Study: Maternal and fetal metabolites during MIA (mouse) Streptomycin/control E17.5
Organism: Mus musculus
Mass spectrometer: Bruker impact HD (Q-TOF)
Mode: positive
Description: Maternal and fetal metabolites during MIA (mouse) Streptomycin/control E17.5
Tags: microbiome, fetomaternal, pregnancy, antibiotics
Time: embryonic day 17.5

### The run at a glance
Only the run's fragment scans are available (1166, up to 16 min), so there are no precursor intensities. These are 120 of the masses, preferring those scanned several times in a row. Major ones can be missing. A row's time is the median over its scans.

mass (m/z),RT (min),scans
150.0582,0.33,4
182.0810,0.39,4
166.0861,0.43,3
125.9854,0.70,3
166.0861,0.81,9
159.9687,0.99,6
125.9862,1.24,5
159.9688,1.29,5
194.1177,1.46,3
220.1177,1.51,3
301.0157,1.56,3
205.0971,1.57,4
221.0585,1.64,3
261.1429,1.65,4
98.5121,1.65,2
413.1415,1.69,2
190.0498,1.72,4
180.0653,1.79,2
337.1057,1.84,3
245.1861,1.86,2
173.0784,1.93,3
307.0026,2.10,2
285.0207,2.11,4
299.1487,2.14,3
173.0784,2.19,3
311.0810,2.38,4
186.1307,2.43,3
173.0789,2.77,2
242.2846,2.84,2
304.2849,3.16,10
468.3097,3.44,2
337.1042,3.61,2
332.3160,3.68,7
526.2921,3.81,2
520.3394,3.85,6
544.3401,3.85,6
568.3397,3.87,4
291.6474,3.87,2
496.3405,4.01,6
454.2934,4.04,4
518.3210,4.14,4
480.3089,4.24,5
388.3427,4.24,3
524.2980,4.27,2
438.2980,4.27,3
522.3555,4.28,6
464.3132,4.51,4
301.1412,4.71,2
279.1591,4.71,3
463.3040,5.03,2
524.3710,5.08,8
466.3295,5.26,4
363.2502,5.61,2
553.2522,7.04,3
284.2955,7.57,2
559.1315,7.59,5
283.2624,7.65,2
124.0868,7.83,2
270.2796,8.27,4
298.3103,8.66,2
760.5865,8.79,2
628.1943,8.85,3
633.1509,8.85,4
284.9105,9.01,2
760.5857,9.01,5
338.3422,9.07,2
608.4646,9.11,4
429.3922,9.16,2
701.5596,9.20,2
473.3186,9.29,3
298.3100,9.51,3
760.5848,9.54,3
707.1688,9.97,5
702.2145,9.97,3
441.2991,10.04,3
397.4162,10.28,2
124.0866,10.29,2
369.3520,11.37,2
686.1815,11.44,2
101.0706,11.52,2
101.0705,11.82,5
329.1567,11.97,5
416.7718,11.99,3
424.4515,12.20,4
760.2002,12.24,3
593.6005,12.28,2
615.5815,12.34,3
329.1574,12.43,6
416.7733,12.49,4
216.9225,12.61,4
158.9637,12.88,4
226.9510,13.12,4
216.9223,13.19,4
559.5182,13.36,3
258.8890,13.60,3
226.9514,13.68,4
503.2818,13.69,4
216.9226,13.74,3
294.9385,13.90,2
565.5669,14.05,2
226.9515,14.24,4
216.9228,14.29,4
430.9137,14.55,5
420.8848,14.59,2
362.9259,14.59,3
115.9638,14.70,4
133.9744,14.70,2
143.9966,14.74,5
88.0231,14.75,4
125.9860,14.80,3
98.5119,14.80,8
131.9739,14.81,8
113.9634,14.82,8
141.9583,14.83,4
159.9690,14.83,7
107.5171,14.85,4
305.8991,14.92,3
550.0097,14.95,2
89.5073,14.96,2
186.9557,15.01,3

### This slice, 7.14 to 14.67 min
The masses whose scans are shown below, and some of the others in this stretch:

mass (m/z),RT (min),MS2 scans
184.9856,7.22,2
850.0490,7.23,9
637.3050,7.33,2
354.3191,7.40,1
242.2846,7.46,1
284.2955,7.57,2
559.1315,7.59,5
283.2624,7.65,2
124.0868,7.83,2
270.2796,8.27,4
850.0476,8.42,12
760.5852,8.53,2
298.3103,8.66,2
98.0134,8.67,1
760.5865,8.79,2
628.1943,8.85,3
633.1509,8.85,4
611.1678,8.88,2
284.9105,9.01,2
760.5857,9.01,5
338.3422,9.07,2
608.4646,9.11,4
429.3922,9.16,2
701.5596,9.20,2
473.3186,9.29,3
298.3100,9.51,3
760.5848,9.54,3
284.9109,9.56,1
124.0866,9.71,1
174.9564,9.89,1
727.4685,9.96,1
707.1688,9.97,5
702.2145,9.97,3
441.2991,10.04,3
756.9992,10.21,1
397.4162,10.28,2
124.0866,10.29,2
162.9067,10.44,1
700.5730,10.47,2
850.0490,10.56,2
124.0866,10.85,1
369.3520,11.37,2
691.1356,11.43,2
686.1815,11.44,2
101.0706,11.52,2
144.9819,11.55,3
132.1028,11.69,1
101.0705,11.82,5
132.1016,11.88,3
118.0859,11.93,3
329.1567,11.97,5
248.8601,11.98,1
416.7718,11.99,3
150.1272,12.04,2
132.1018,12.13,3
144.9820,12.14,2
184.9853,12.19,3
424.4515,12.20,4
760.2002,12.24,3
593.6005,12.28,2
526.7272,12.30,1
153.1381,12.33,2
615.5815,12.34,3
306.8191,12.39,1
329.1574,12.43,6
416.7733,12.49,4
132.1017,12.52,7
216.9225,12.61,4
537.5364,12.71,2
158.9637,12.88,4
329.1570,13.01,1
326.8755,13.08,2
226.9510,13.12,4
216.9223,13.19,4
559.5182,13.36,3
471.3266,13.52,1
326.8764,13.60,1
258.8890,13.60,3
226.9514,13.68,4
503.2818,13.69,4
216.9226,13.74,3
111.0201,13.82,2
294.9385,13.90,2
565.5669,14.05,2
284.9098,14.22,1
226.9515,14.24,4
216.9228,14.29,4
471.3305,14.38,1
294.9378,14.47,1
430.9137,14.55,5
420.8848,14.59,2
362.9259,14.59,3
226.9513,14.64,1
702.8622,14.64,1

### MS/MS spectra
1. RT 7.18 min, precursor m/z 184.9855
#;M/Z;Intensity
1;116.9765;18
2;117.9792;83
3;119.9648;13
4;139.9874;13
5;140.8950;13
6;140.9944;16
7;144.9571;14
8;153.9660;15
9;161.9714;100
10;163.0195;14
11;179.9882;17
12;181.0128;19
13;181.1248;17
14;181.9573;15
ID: Reads as inorganic or metal-containing ion. A better scan would help confirm this. Estimated probability 0.75.

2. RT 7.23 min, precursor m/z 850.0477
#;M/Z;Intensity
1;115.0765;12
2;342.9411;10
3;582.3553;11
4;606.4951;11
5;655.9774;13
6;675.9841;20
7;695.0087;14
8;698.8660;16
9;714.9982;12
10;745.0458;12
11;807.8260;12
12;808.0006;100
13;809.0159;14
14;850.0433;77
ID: Neutral losses: C3H6 to 808.0006.

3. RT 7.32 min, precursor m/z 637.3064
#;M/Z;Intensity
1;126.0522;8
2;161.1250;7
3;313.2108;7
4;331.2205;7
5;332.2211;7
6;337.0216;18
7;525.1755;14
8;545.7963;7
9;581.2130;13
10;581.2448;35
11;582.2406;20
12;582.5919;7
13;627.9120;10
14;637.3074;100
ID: Best ion formula, uncertain: C23H46N6NaO13+. A better scan would help confirm this.

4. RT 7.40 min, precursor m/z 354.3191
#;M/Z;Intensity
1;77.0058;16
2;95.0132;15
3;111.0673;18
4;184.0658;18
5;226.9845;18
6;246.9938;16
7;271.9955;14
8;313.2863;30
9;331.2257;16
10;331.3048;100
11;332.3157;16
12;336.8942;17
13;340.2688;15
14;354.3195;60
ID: Unknown.

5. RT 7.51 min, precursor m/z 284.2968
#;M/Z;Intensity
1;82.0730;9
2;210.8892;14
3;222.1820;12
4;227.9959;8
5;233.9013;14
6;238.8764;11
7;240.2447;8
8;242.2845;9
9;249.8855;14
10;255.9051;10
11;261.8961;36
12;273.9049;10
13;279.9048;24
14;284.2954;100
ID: Best ion formula, uncertain: C18H38NO+. A better scan would help confirm this. Much of the strong signal is not assigned to this ion.

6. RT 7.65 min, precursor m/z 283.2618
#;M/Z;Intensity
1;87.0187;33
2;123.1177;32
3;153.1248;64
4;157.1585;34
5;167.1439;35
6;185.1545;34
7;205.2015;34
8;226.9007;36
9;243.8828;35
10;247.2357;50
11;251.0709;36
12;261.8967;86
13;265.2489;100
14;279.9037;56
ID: Not annotated.

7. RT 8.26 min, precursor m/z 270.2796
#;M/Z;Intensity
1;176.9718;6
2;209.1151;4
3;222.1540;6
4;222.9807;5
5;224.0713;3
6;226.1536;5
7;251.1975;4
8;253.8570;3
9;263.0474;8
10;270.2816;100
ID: Best ion formula, uncertain: C17H36NO+. A better scan would help confirm this.

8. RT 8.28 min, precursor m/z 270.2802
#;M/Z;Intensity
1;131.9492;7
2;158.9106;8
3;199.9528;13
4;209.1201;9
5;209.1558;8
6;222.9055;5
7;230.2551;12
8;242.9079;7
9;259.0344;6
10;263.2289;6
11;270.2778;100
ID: Best ion formula, uncertain: C17H36NO+. A better scan would help confirm this.

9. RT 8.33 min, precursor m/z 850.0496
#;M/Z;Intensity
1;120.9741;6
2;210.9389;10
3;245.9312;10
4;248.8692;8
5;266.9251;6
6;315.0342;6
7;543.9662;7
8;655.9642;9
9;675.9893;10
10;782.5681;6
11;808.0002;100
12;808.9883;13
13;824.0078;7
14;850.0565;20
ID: Neutral losses: C3H6 to 808.0002.

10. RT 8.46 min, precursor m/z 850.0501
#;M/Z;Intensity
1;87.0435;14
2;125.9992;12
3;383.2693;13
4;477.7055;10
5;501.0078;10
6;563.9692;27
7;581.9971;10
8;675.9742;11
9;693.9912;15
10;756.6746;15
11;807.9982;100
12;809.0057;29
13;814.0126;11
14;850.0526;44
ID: Unassigned.

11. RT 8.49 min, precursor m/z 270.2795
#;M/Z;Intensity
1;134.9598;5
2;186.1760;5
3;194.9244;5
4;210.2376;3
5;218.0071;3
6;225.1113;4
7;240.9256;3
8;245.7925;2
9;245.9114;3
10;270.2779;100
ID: Best ion formula, uncertain: C17H36NO+. A better scan would help confirm this.

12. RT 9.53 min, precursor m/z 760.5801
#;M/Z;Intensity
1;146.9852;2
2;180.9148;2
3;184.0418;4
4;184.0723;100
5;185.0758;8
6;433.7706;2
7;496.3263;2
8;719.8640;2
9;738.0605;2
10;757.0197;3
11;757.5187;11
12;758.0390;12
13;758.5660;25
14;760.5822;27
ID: A weak lead: PC 34:1, C42H82NO8P, [M+H]+. A better scan would help confirm this. Estimated probability 0.67.
Annotated peaks:
- 184.0723: C5H15NO4P+
- 760.5822: C42H83NO8P+ precursor

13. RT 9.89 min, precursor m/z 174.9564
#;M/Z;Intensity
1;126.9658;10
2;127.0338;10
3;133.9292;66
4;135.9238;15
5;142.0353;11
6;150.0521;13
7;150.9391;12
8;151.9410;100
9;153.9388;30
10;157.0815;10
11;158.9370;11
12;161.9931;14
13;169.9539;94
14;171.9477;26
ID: Reads as inorganic or metal-containing ion. Estimated probability 0.80.

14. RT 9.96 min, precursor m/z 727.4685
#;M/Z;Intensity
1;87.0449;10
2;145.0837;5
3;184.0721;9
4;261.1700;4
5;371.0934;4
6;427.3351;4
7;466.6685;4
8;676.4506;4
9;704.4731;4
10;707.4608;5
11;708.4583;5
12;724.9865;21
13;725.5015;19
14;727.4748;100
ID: Neutral losses: HF to 707.4608.

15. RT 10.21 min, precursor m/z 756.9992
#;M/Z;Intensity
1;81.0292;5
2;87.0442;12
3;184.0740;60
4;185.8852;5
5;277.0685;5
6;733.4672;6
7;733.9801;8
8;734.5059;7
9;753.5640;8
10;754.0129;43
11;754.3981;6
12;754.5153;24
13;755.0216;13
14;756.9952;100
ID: Not annotated.

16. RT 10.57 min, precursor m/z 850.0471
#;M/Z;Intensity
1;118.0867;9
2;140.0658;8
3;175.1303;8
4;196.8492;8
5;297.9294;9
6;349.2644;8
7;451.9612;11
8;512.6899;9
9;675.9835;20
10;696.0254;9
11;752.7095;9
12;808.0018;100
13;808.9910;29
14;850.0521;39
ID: Neutral losses: C3H6 to 808.0018.

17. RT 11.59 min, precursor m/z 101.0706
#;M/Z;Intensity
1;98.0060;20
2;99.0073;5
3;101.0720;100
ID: Best ion formula, uncertain: C4H9N2O+. A better scan would help confirm this.

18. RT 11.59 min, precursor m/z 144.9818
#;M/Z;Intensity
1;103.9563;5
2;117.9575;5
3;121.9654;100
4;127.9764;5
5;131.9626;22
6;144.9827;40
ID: Reads as inorganic or metal-containing ion. Estimated probability 0.80.

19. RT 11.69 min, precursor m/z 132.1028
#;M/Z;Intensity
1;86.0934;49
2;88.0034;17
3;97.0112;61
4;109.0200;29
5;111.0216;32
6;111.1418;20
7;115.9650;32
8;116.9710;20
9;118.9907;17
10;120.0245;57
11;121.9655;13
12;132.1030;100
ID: The ion is C6H14NO2+. Much of the strong signal is not assigned to this ion.

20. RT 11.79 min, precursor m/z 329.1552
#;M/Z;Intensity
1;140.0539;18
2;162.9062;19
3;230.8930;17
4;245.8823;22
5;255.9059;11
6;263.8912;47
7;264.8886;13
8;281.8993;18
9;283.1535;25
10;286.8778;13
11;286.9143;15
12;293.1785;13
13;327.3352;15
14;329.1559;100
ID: Neutral losses: HCl to 293.1785.

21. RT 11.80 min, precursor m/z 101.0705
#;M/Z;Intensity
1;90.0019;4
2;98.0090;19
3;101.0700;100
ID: Best ion formula, uncertain: C4H9N2O+. A better scan would help confirm this.

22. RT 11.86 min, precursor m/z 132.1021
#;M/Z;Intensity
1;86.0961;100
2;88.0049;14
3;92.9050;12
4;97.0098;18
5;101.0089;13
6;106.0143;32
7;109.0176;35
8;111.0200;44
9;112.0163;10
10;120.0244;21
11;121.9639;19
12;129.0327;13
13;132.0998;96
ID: Neutral losses: CH2O2 to 86.0961.

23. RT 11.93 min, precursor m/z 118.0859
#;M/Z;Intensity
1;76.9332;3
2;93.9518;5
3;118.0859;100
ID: The ion is C5H12NO2+. A better scan would help confirm this.

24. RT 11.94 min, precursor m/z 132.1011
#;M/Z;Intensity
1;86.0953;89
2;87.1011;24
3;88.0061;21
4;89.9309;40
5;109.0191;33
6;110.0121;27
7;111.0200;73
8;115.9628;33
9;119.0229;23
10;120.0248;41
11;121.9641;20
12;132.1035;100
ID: Best ion formula, uncertain: C6H14NO2+. A better scan would help confirm this. Much of the strong signal is not assigned to this ion.

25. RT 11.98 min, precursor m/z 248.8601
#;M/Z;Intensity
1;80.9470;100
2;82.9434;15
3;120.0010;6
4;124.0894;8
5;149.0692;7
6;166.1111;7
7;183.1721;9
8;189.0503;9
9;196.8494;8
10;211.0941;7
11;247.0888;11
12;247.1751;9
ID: Reads as inorganic or metal-containing ion. Estimated probability 0.80.

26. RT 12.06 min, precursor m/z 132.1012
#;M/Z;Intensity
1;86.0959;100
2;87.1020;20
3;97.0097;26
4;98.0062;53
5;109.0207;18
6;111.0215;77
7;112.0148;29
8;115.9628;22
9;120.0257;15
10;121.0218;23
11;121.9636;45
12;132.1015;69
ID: Ion C6H14NO2+, likely [M+H]+ of C6H13NO2; structure open. Much of the strong signal is not assigned to this ion.

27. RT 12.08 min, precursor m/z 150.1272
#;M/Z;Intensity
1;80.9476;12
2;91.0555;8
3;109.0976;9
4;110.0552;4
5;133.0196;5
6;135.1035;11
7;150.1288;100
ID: Best ion formula, uncertain: C10H16N+.

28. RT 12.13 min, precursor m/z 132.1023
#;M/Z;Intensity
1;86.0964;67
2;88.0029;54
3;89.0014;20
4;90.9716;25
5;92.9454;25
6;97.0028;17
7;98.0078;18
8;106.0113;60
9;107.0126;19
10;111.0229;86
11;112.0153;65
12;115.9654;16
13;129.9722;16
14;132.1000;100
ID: Neutral losses: CH2O2 to 86.0964.

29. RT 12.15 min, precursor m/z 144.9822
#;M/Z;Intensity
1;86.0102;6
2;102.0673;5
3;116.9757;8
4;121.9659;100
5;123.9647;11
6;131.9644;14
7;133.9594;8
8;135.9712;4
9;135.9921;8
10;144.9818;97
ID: Reads as inorganic or metal-containing ion. Estimated probability 0.80.

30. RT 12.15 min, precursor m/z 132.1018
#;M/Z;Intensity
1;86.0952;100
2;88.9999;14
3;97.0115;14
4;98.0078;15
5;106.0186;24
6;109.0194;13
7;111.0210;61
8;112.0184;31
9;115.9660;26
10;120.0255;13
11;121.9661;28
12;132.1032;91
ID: The ion is C6H14NO2+. Much of the strong signal is not assigned to this ion.

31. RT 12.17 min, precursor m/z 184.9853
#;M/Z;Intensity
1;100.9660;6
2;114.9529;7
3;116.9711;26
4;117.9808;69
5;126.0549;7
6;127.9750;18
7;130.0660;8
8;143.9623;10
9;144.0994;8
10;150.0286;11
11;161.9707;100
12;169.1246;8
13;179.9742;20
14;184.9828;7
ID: Reads as inorganic or metal-containing ion. Estimated probability 0.80.

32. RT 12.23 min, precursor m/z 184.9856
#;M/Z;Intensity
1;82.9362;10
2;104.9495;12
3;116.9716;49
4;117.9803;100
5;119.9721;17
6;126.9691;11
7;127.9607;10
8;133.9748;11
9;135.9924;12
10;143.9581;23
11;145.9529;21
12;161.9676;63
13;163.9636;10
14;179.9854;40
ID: Reads as inorganic or metal-containing ion. Estimated probability 0.80.

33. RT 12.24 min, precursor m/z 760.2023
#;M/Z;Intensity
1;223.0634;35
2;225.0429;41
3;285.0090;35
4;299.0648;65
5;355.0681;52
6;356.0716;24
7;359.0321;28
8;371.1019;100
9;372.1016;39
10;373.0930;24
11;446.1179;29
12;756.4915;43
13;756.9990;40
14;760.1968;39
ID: Reads as siloxane background ion. A better scan would help confirm this. Estimated probability 0.93.

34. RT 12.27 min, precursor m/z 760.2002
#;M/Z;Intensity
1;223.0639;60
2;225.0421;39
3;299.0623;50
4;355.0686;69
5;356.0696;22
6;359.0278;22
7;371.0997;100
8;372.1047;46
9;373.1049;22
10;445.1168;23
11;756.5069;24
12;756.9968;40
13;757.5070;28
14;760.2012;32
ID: Reads as siloxane background ion. Estimated probability 0.95.

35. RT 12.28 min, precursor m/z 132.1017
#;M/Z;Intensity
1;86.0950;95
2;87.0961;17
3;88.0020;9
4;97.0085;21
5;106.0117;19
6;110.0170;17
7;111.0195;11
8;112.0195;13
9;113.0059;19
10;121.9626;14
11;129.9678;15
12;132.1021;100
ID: The ion is C6H14NO2+.

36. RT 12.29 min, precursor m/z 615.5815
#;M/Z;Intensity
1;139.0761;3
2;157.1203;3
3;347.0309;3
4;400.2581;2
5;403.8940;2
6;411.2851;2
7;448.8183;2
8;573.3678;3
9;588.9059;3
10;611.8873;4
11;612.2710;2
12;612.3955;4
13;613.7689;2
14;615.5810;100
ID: The ion is C38H76N2NaO2+. This ion alone may not settle the call.

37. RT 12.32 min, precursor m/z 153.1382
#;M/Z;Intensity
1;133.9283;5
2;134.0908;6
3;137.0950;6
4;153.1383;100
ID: Best ion formula, uncertain: C9H17N2+. A better scan would help confirm this.

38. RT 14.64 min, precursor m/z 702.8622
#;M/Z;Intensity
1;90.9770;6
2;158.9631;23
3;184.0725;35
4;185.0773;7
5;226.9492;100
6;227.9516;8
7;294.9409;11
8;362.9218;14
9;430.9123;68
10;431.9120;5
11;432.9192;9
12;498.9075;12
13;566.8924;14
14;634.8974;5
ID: Reads as salt cluster ion. Estimated probability 0.91.

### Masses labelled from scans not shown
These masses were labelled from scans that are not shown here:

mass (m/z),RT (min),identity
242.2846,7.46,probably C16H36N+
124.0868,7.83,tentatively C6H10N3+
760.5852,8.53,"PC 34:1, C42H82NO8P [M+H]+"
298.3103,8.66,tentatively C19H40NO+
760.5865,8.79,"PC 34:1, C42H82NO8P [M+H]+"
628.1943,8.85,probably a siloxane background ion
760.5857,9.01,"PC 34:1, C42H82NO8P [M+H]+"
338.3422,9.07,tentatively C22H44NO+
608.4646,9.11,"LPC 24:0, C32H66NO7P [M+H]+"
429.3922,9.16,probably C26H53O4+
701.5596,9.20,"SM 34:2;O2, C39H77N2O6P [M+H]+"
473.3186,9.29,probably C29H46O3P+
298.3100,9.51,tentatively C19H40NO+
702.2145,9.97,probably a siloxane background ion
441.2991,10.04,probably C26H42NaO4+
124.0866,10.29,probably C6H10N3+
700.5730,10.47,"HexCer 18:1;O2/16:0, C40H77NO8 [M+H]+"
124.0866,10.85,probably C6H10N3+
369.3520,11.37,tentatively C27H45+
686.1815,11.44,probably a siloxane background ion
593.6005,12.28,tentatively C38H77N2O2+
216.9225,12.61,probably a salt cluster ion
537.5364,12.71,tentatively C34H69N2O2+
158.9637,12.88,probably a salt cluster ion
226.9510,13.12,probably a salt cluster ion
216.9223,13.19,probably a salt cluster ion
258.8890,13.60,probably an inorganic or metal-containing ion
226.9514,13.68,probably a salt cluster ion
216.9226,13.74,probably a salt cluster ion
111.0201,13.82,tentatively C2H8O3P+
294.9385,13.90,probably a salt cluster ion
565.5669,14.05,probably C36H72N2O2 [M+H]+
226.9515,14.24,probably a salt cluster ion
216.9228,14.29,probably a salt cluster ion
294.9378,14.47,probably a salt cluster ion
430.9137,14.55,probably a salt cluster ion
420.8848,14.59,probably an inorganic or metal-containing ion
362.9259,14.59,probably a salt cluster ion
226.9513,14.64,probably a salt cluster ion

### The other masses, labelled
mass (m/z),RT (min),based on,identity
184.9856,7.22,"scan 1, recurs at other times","probably an inorganic or metal-containing ion (perhaps background, or a peak's tail)"
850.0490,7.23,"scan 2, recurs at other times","no label (perhaps background, or a peak's tail)"
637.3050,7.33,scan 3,tentatively C23H46N6NaO13+
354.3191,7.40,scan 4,no label
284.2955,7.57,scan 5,tentatively C18H38NO+ (the spectrum may be mixed)
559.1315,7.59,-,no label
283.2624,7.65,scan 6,no label
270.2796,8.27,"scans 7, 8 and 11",tentatively C17H36NO+
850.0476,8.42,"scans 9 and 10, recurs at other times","no label (perhaps background, or a peak's tail)"
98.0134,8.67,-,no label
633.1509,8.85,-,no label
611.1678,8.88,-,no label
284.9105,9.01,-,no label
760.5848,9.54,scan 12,"tentatively PC 34:1, C42H82NO8P [M+H]+"
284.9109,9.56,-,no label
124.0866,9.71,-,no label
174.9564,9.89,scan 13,probably an inorganic or metal-containing ion
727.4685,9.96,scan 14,no label
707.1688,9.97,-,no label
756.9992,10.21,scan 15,no label
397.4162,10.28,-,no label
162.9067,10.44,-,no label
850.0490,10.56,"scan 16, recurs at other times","no label (perhaps background, or a peak's tail)"
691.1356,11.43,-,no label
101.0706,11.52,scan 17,tentatively C4H9N2O+
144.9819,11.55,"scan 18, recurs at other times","probably an inorganic or metal-containing ion (perhaps background, or a peak's tail)"
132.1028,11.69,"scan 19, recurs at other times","probably C6H14NO2+ (the spectrum may be mixed) (perhaps background, or a peak's tail)"
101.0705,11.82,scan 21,tentatively C4H9N2O+
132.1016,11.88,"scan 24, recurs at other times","tentatively C6H14NO2+ (the spectrum may be mixed) (perhaps background, or a peak's tail)"
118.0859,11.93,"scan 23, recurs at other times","probably C5H12NO2+ (perhaps background, or a peak's tail)"
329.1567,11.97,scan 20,no label
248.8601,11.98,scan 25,probably an inorganic or metal-containing ion
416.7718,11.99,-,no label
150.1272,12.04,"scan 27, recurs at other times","tentatively C10H16N+ (perhaps background, or a peak's tail)"
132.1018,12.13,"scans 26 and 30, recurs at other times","probably C6H13NO2 [M+H]+ (the spectrum may be mixed) (perhaps background, or a peak's tail)"
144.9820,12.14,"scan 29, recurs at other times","probably an inorganic or metal-containing ion (perhaps background, or a peak's tail)"
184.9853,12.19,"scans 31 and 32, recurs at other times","probably an inorganic or metal-containing ion (perhaps background, or a peak's tail)"
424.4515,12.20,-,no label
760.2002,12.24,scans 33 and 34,probably a siloxane background ion
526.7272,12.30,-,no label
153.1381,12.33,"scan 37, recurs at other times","tentatively C9H17N2+ (perhaps background, or a peak's tail)"
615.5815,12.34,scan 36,probably C38H76N2NaO2+
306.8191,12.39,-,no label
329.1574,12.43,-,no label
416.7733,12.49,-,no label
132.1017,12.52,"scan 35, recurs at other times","probably C6H14NO2+ (perhaps background, or a peak's tail)"
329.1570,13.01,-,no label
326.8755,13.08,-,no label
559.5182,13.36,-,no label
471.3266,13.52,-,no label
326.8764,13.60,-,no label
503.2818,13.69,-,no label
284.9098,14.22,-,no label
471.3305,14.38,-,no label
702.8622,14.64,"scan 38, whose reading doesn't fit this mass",no label